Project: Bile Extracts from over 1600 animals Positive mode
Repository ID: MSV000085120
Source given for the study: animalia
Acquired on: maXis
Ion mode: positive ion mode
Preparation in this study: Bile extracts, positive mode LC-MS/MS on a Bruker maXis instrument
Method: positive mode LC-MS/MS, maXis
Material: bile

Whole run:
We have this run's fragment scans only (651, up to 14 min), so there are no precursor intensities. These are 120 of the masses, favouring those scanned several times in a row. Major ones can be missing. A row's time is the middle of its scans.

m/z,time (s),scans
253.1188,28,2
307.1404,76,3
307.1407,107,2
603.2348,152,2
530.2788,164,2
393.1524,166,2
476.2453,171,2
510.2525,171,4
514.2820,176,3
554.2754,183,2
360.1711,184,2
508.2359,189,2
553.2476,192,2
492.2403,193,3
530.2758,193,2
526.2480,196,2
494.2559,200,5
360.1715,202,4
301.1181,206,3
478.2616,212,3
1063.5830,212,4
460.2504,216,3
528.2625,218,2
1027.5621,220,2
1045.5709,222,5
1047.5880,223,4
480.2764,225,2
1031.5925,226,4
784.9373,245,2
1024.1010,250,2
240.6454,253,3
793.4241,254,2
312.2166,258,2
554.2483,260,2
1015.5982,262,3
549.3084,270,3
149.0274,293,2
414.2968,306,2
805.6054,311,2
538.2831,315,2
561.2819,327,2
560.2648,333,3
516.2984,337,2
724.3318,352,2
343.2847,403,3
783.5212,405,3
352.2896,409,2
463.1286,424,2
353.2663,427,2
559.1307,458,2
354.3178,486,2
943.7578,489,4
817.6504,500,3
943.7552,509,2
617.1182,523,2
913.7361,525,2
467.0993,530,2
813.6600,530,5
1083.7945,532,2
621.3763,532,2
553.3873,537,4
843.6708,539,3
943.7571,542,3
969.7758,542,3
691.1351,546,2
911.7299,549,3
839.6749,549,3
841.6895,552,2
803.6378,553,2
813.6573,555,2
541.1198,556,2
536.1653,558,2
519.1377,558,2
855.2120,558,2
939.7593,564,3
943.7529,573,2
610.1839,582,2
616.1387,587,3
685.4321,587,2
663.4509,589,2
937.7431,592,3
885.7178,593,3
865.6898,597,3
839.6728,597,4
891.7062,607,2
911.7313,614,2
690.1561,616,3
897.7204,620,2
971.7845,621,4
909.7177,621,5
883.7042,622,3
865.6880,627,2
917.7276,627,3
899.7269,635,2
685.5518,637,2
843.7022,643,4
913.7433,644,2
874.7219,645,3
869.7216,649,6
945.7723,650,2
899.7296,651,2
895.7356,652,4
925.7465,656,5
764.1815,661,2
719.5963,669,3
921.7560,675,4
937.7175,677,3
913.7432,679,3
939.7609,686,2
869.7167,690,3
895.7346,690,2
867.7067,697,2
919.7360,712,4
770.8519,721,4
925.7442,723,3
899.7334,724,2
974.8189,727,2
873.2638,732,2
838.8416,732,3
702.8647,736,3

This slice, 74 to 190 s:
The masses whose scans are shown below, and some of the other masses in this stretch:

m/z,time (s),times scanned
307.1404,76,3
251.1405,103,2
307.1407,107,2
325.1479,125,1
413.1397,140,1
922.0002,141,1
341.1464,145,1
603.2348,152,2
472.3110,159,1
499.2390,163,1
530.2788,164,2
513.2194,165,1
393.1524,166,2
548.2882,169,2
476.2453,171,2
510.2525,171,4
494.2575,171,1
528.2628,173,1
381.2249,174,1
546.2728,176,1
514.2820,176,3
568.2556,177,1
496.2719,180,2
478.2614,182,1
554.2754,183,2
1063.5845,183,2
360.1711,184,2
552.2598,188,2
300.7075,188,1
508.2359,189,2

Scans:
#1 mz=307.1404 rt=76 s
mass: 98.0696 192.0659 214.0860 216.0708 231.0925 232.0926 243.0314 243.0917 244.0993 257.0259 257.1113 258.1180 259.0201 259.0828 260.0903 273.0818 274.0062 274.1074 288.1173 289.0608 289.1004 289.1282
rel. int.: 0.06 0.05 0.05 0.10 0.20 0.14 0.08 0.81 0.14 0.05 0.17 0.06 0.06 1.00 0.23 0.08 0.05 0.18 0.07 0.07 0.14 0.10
The ion is C14H19N4O4+. This scan alone may not settle the call. Much of the strong signal is not assigned to this ion.

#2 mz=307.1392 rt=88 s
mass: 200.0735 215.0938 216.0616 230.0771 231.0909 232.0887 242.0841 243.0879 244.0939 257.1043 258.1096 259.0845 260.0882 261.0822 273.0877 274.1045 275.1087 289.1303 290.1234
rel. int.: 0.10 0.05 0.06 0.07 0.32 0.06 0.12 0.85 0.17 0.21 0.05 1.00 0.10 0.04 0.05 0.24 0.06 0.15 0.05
C14H19N4O4+; most likely C14H18N4O4 as [M+H]+. No structure assigned.

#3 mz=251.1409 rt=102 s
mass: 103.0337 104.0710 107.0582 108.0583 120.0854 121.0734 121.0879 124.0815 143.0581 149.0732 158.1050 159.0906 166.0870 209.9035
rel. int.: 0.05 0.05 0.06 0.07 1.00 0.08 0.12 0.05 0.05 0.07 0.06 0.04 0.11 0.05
Ranked ion formulas (unconfirmed): C10H23N2O3S+, score 0.12.

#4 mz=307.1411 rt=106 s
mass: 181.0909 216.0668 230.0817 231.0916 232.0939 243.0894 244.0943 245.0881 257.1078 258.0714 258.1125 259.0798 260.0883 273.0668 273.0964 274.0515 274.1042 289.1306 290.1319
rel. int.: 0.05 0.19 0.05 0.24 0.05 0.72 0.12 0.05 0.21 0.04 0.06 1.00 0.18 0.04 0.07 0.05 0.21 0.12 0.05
C14H19N4O4+; most likely C14H18N4O4 as [M+H]+. No structure assigned. This scan alone may not settle the call. Confidence 0.92.
Possible structures for C14H18N4O4 [M+H]+ (probability):
Trimethoprim impurity c, COc1cc(C(O)c2cnc(N)nc2N)cc(OC)c1OC 0.17
COc1cc(OC)c(C(O)c2cnc(N)nc2N)cc1OC (in silico) 0.10
something else 0.73
Peak assignments:
m/z 216.0668 C12H10NO3+ (loss of C2H9N3O)
m/z 230.0817 C13H12NO3+ (loss of CH7N3O)
m/z 259.0798 C12H11N4O3+
m/z 273.0964 C13H13N4O3+
m/z 289.1306 C14H17N4O3+ (loss of H2O)

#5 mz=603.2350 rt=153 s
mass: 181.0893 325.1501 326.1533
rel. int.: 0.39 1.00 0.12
Ranked ion formulas (unconfirmed): C30H39N2O9S+, score 0.14.

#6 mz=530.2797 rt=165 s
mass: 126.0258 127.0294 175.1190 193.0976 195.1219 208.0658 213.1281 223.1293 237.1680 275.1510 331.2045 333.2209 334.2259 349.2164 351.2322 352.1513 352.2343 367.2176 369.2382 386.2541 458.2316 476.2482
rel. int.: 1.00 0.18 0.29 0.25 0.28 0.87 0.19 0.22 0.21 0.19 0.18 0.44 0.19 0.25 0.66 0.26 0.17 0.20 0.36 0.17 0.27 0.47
Tentative composition C26H44NO8S+. Confidence 0.71.
Peak assignments:
m/z 195.1219 C8H19O5+
m/z 213.1281 C15H17O+
m/z 331.2045 C24H27O+
m/z 333.2209 C24H29O+
m/z 476.2482 C26H38NO5S+ (loss of 3 H2O)

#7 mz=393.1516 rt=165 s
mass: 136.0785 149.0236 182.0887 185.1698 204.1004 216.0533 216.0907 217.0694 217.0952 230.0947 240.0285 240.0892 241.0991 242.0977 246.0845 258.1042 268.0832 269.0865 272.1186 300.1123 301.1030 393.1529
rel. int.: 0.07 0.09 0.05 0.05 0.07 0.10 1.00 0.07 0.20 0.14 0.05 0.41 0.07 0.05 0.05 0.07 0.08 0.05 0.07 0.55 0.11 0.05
[M+H]+ of C16H20N6O6; best candidate, uncertain: COC(=O)NC(C(=O)OC)C(O)Cc1c(C)nc2n(C)c3nc[nH]c3c(=O)n12. This scan alone may not settle the call. Confidence 0.61.
Possible structures for C16H20N6O6 [M+H]+ (probability):
COC(=O)NC(C(=O)OC)C(O)Cc1c(C)nc2n(C)c3nc[nH]c3c(=O)n12 0.61
something else 0.39
Peak assignments:
m/z 149.0236 C8H5O3+
m/z 269.0865 C10H13N4O5+
m/z 301.1030 C13H13N6O3+ (loss of C3H8O3)
m/z 393.1529 C16H21N6O6+ precursor

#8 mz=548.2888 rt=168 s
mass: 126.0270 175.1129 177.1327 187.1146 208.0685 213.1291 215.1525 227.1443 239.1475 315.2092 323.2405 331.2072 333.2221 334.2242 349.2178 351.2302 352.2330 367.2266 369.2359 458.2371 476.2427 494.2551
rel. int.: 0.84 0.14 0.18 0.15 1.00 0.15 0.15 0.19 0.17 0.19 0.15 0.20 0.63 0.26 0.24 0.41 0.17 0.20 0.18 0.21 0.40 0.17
Tentative composition C26H46NO9S+. Confidence 0.54.
Peak assignments:
m/z 175.1129 C12H15O+
m/z 187.1146 C10H19OS+
m/z 213.1291 C12H21OS+
m/z 351.2302 C24H31O2+
m/z 494.2551 C26H40NO6S+ (loss of 3 H2O)

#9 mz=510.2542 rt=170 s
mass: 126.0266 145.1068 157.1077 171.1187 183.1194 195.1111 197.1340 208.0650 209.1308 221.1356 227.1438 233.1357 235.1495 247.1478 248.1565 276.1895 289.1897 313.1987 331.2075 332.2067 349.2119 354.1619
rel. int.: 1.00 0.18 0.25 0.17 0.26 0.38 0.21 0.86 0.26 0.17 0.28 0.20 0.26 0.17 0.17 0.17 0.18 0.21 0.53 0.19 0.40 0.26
Tentative composition C26H40NO7S+. This scan alone may not settle the call. Confidence 0.59.
Peak assignments:
m/z 171.1187 C10H19S+
m/z 183.1194 C11H19S+
m/z 208.0650 C7H14NO4S+
m/z 209.1308 C16H17+
m/z 227.1438 C16H19O+
m/z 233.1357 C15H21S+
m/z 247.1478 C19H19+

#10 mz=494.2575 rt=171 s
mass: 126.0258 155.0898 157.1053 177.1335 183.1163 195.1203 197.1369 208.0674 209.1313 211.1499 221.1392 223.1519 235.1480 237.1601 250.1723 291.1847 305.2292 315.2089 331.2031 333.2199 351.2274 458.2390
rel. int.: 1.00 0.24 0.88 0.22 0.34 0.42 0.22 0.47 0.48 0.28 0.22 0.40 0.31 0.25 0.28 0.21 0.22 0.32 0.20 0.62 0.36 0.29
The ion is C26H40NO6S+. Confidence 0.95.
Peak assignments:
m/z 155.0898 C9H15S+
m/z 157.1053 C9H17S+
m/z 183.1163 C14H15+
m/z 195.1203 C12H19S+
m/z 197.1369 C12H21S+
m/z 209.1313 C16H17+
m/z 211.1499 C13H23S+
m/z 235.1480 C18H19+
m/z 315.2089 C24H27+
m/z 331.2031 C24H27O+
m/z 333.2199 C24H29O+
m/z 458.2390 C26H36NO4S+ (loss of 2 H2O)

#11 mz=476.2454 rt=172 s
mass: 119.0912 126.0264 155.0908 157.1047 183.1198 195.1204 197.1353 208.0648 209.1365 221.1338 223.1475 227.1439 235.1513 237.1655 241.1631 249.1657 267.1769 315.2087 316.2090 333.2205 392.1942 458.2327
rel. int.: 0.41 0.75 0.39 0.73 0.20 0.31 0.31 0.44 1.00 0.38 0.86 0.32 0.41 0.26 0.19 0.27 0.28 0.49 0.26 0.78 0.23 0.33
Tentative composition C26H38NO5S+. Confidence 0.81.
Peak assignments:
m/z 157.1047 C9H17S+
m/z 183.1198 C11H19S+
m/z 195.1204 C12H19S+
m/z 197.1353 C12H21S+
m/z 208.0648 C7H14NO4S+
m/z 223.1475 C17H19+
m/z 227.1439 C16H19O+
m/z 235.1513 C15H23S+
m/z 241.1631 C14H25OS+
m/z 267.1769 C16H27OS+
m/z 315.2087 C24H27+
m/z 333.2205 C24H29O+
m/z 458.2327 C26H36NO4S+ (loss of H2O)

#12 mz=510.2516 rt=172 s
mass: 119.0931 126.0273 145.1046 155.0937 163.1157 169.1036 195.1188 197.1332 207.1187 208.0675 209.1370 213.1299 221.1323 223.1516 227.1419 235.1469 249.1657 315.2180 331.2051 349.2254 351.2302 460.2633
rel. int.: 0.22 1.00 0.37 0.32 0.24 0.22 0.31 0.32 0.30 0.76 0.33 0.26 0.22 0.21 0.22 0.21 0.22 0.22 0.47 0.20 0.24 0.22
Tentative composition C26H40NO7S+. This scan alone may not settle the call. Confidence 0.65.
Peak assignments:
m/z 145.1046 C8H17S+
m/z 163.1157 C8H19OS+
m/z 169.1036 C10H17S+
m/z 195.1188 C12H19S+
m/z 197.1332 C15H17+
m/z 207.1187 C13H19S+
m/z 213.1299 C12H21OS+
m/z 221.1323 C17H17+
m/z 227.1419 C16H19O+
m/z 235.1469 C18H19+
m/z 249.1657 C16H25S+
m/z 315.2180 C17H31O5+
m/z 331.2051 C24H27O+
m/z 351.2302 C24H31O2+

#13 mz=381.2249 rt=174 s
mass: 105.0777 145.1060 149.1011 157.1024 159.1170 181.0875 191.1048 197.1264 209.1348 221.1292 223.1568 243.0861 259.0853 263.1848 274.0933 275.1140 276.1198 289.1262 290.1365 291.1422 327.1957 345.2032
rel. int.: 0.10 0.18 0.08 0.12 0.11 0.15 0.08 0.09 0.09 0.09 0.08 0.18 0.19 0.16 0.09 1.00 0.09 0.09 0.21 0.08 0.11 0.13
Losses from the precursor: 2 H2O to 345.2032, 3 H2O to 327.1957. By mass alone: 159.1170 C12H15+.

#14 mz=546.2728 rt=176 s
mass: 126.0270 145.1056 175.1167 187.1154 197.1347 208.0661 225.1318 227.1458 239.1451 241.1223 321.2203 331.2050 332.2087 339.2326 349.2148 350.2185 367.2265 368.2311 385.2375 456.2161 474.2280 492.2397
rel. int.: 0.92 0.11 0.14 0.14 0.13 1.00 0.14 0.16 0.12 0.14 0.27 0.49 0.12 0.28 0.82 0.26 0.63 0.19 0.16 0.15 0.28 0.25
Tentative composition C26H44NO9S+. Confidence 0.53.
Peak assignments:
m/z 145.1056 C8H17S+
m/z 187.1154 C10H19OS+
m/z 197.1347 C12H21S+
m/z 227.1458 C13H23OS+
m/z 239.1451 C14H23OS+
m/z 241.1223 C16H17O2+
m/z 321.2203 C23H29O+
m/z 331.2050 C24H27O+
m/z 349.2148 C24H29O2+
m/z 474.2280 C26H36NO5S+
m/z 492.2397 C26H38NO6S+ (loss of 3 H2O)

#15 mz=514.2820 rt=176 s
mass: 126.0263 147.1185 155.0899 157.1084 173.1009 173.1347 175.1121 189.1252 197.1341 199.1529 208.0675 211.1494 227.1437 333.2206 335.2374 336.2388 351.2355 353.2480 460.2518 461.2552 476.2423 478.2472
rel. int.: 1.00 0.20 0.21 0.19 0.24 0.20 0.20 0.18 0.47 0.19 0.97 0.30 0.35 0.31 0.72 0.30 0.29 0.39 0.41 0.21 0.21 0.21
C26H44NO7S+; most likely C26H43NO7S as [M+H]+. No structure assigned. Confidence 0.91. Class: Steroids and steroid derivatives.
Possible structures for C26H43NO7S [M+H]+ (probability):
7-oxo-taurodeoxycholate, CC(CCC(=O)NCCS(=O)(=O)O)C1CCC2C3C(=O)CC4CC(O)CCC4(C)C3CC(O)C12C 0.10
CC(CCC(=O)NCCS(=O)(=O)O)C1CCC2C3C(=O)C(O)C4CC(O)CCC4(C)C3CCC12C (in silico) 0.08
something else 0.82
Peak assignments:
m/z 147.1185 C8H19S+
m/z 155.0899 C9H15S+
m/z 173.1347 C10H21S+
m/z 175.1121 C12H15O+
m/z 197.1341 C12H21S+
m/z 199.1529 C12H23S+
m/z 227.1437 C16H19O+
m/z 333.2206 C24H29O+
m/z 460.2518 C26H38NO4S+ (loss of 3 H2O)

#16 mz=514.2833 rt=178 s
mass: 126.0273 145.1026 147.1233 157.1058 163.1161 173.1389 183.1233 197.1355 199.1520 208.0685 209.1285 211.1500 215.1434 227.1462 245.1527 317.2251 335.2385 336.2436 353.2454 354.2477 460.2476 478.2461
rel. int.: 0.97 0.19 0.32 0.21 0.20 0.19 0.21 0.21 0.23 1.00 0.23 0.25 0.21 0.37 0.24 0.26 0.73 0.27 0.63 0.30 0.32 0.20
C26H44NO7S+; most likely C26H43NO7S as [M+H]+. No structure assigned. Confidence 0.91.
Possible structures for C26H43NO7S [M+H]+ (probability):
7-oxo-taurodeoxycholate, CC(CCC(=O)NCCS(=O)(=O)O)C1CCC2C3C(=O)CC4CC(O)CCC4(C)C3CC(O)C12C 0.17
CC(CCC(=O)NCCS(=O)(=O)O)C1CCC2C3C(=O)C(O)C4CC(O)CCC4(C)C3CCC12C (in silico) 0.09
something else 0.74
Peak assignments:
m/z 163.1161 C8H19OS+
m/z 197.1355 C12H21S+
m/z 199.1520 C12H23S+
m/z 211.1500 C13H23S+
m/z 215.1434 C15H19O+
m/z 227.1462 C13H23OS+
m/z 245.1527 C16H21O2+
m/z 317.2251 C24H29+
m/z 353.2454 C24H33O2+

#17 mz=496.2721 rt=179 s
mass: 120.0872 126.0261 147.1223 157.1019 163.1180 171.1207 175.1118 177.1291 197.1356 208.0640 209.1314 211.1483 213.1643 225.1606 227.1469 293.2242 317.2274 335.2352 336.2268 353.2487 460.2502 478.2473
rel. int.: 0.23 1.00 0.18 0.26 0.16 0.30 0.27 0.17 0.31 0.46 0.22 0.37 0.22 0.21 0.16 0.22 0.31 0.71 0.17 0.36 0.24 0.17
Elutes with scan 15, and the two masses fit one molecule, C26H43NO7S, as [M+H]+ there and [M+H-H2O]+ here. So this ion is probably C26H42NO6S+.
Peak assignments:
m/z 157.1019 C12H13+
m/z 171.1207 C10H19S+
m/z 175.1118 C12H15O+
m/z 177.1291 C9H21OS+
m/z 197.1356 C12H21S+
m/z 208.0640 C7H14NO4S+
m/z 209.1314 C16H17+
m/z 211.1483 C16H19+
m/z 213.1643 C16H21+
m/z 227.1469 C13H23OS+
m/z 293.2242 C22H29+
m/z 335.2352 C24H31O+
m/z 460.2502 C26H38NO4S+ (loss of 2 H2O)

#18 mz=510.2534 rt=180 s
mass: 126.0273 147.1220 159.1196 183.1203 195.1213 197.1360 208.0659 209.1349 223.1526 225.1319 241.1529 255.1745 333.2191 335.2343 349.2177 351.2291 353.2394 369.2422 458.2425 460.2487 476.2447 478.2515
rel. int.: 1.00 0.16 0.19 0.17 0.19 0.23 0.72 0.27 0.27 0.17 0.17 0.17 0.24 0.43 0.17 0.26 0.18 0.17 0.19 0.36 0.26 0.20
Tentative composition C26H40NO7S+. This scan alone may not settle the call. Confidence 0.79.
Possible structures (probability):
Taurodehydrocholic acid, CC(CCC(=O)NCCS(=O)(=O)O)C1CCC2C3C(=O)CC4CC(=O)CCC4(C)C3CC(=O)C12C as [M+H]+ 0.06
CC(CCC(=O)NCCS(=O)(=O)O)C1CCC2C3C(=O)CC4(C)CC(=O)CCC4C3CC(=O)C12C as [M+H]+ 0.03
CC(CCC(=O)NCCS(=O)(=O)O)C1CCC2C3C(=O)C(=O)C4CC(O)CCC4(C)C3CC(O)C12C as [M+H-H2O]+ (in silico) 0.03
something else 0.88
Peak assignments:
m/z 159.1196 C9H19S+
m/z 183.1203 C11H19S+
m/z 197.1360 C12H21S+
m/z 209.1349 C13H21S+
m/z 255.1745 C18H23O+
m/z 333.2191 C24H29O+
m/z 335.2343 C24H31O+
m/z 351.2291 C24H31O2+

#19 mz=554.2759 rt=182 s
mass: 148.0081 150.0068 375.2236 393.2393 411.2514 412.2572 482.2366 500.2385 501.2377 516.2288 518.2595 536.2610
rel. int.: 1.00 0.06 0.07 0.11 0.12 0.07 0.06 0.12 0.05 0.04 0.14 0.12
C26H45NNaO8S+; most likely C26H45NO8S as [M+Na]+. No structure assigned. Much of the strong signal is not assigned to this ion.

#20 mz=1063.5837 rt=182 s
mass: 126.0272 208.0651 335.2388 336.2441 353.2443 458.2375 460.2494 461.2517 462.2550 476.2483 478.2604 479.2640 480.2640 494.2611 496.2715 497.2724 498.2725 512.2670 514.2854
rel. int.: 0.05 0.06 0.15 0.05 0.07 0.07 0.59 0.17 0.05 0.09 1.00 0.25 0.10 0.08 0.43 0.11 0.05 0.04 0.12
The ion is C52H91N2O16S2+. Confidence 0.94.
Peak assignments:
m/z 208.0651 C7H14NO4S+

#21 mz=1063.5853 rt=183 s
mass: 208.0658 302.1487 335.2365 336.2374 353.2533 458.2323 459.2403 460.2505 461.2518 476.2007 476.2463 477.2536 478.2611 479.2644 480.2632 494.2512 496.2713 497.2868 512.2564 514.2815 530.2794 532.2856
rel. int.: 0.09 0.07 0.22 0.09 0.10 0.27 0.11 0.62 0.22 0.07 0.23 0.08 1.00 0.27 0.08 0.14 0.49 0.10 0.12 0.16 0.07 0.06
The ion is C52H91N2O16S2+. This scan alone may not settle the call. Confidence 0.92.

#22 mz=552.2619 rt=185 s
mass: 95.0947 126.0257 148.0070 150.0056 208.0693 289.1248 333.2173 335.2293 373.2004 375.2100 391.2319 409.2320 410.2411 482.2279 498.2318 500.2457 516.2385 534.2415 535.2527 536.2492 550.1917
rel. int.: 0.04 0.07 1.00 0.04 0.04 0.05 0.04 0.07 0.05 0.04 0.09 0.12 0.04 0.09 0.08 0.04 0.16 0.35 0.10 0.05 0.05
Tentative composition C26H43NNaO8S+. Confidence 0.71.
Peak assignments:
m/z 148.0070 C4H6NO3S+

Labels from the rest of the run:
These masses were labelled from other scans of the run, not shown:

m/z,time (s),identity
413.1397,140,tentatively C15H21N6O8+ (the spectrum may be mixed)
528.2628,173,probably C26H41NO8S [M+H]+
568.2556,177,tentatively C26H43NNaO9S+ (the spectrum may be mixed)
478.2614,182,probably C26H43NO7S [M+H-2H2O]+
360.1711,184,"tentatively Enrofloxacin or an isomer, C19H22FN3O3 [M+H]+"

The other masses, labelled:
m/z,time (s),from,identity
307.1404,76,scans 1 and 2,probably C14H18N4O4 [M+H]+
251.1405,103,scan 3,unknown
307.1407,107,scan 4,probably C14H18N4O4 [M+H]+
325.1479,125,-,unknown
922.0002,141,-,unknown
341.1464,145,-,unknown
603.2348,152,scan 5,unknown
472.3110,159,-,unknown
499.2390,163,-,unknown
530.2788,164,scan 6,tentatively C26H44NO8S+
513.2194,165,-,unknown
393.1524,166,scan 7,"tentatively COC(=O)NC(C(=O)OC)C(O)Cc1c(C)nc2n(C)c3nc[nH]c3c(=O)n12, C16H20N6O6 [M+H]+"
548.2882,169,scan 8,tentatively C26H46NO9S+
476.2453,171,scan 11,tentatively C26H38NO5S+
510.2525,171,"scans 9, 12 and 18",tentatively C26H40NO7S+
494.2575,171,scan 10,C26H40NO6S+
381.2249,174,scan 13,unknown
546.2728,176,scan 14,tentatively C26H44NO9S+
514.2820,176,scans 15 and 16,probably C26H43NO7S [M+H]+
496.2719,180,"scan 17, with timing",probably [M+H-H2O]+ of the molecule that gives 514.2820 (C26H43NO7S)
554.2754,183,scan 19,probably C26H45NO8S [M+Na]+ (the spectrum may be mixed)
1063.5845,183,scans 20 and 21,C52H91N2O16S2+
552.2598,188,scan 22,tentatively C26H43NNaO8S+
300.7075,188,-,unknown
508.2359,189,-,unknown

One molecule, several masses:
- At 176 s, 2 masses probably come from one molecule, C26H43NO7S: 514.2820 [M+H]+ and 496.2719 [M+H-H2O]+.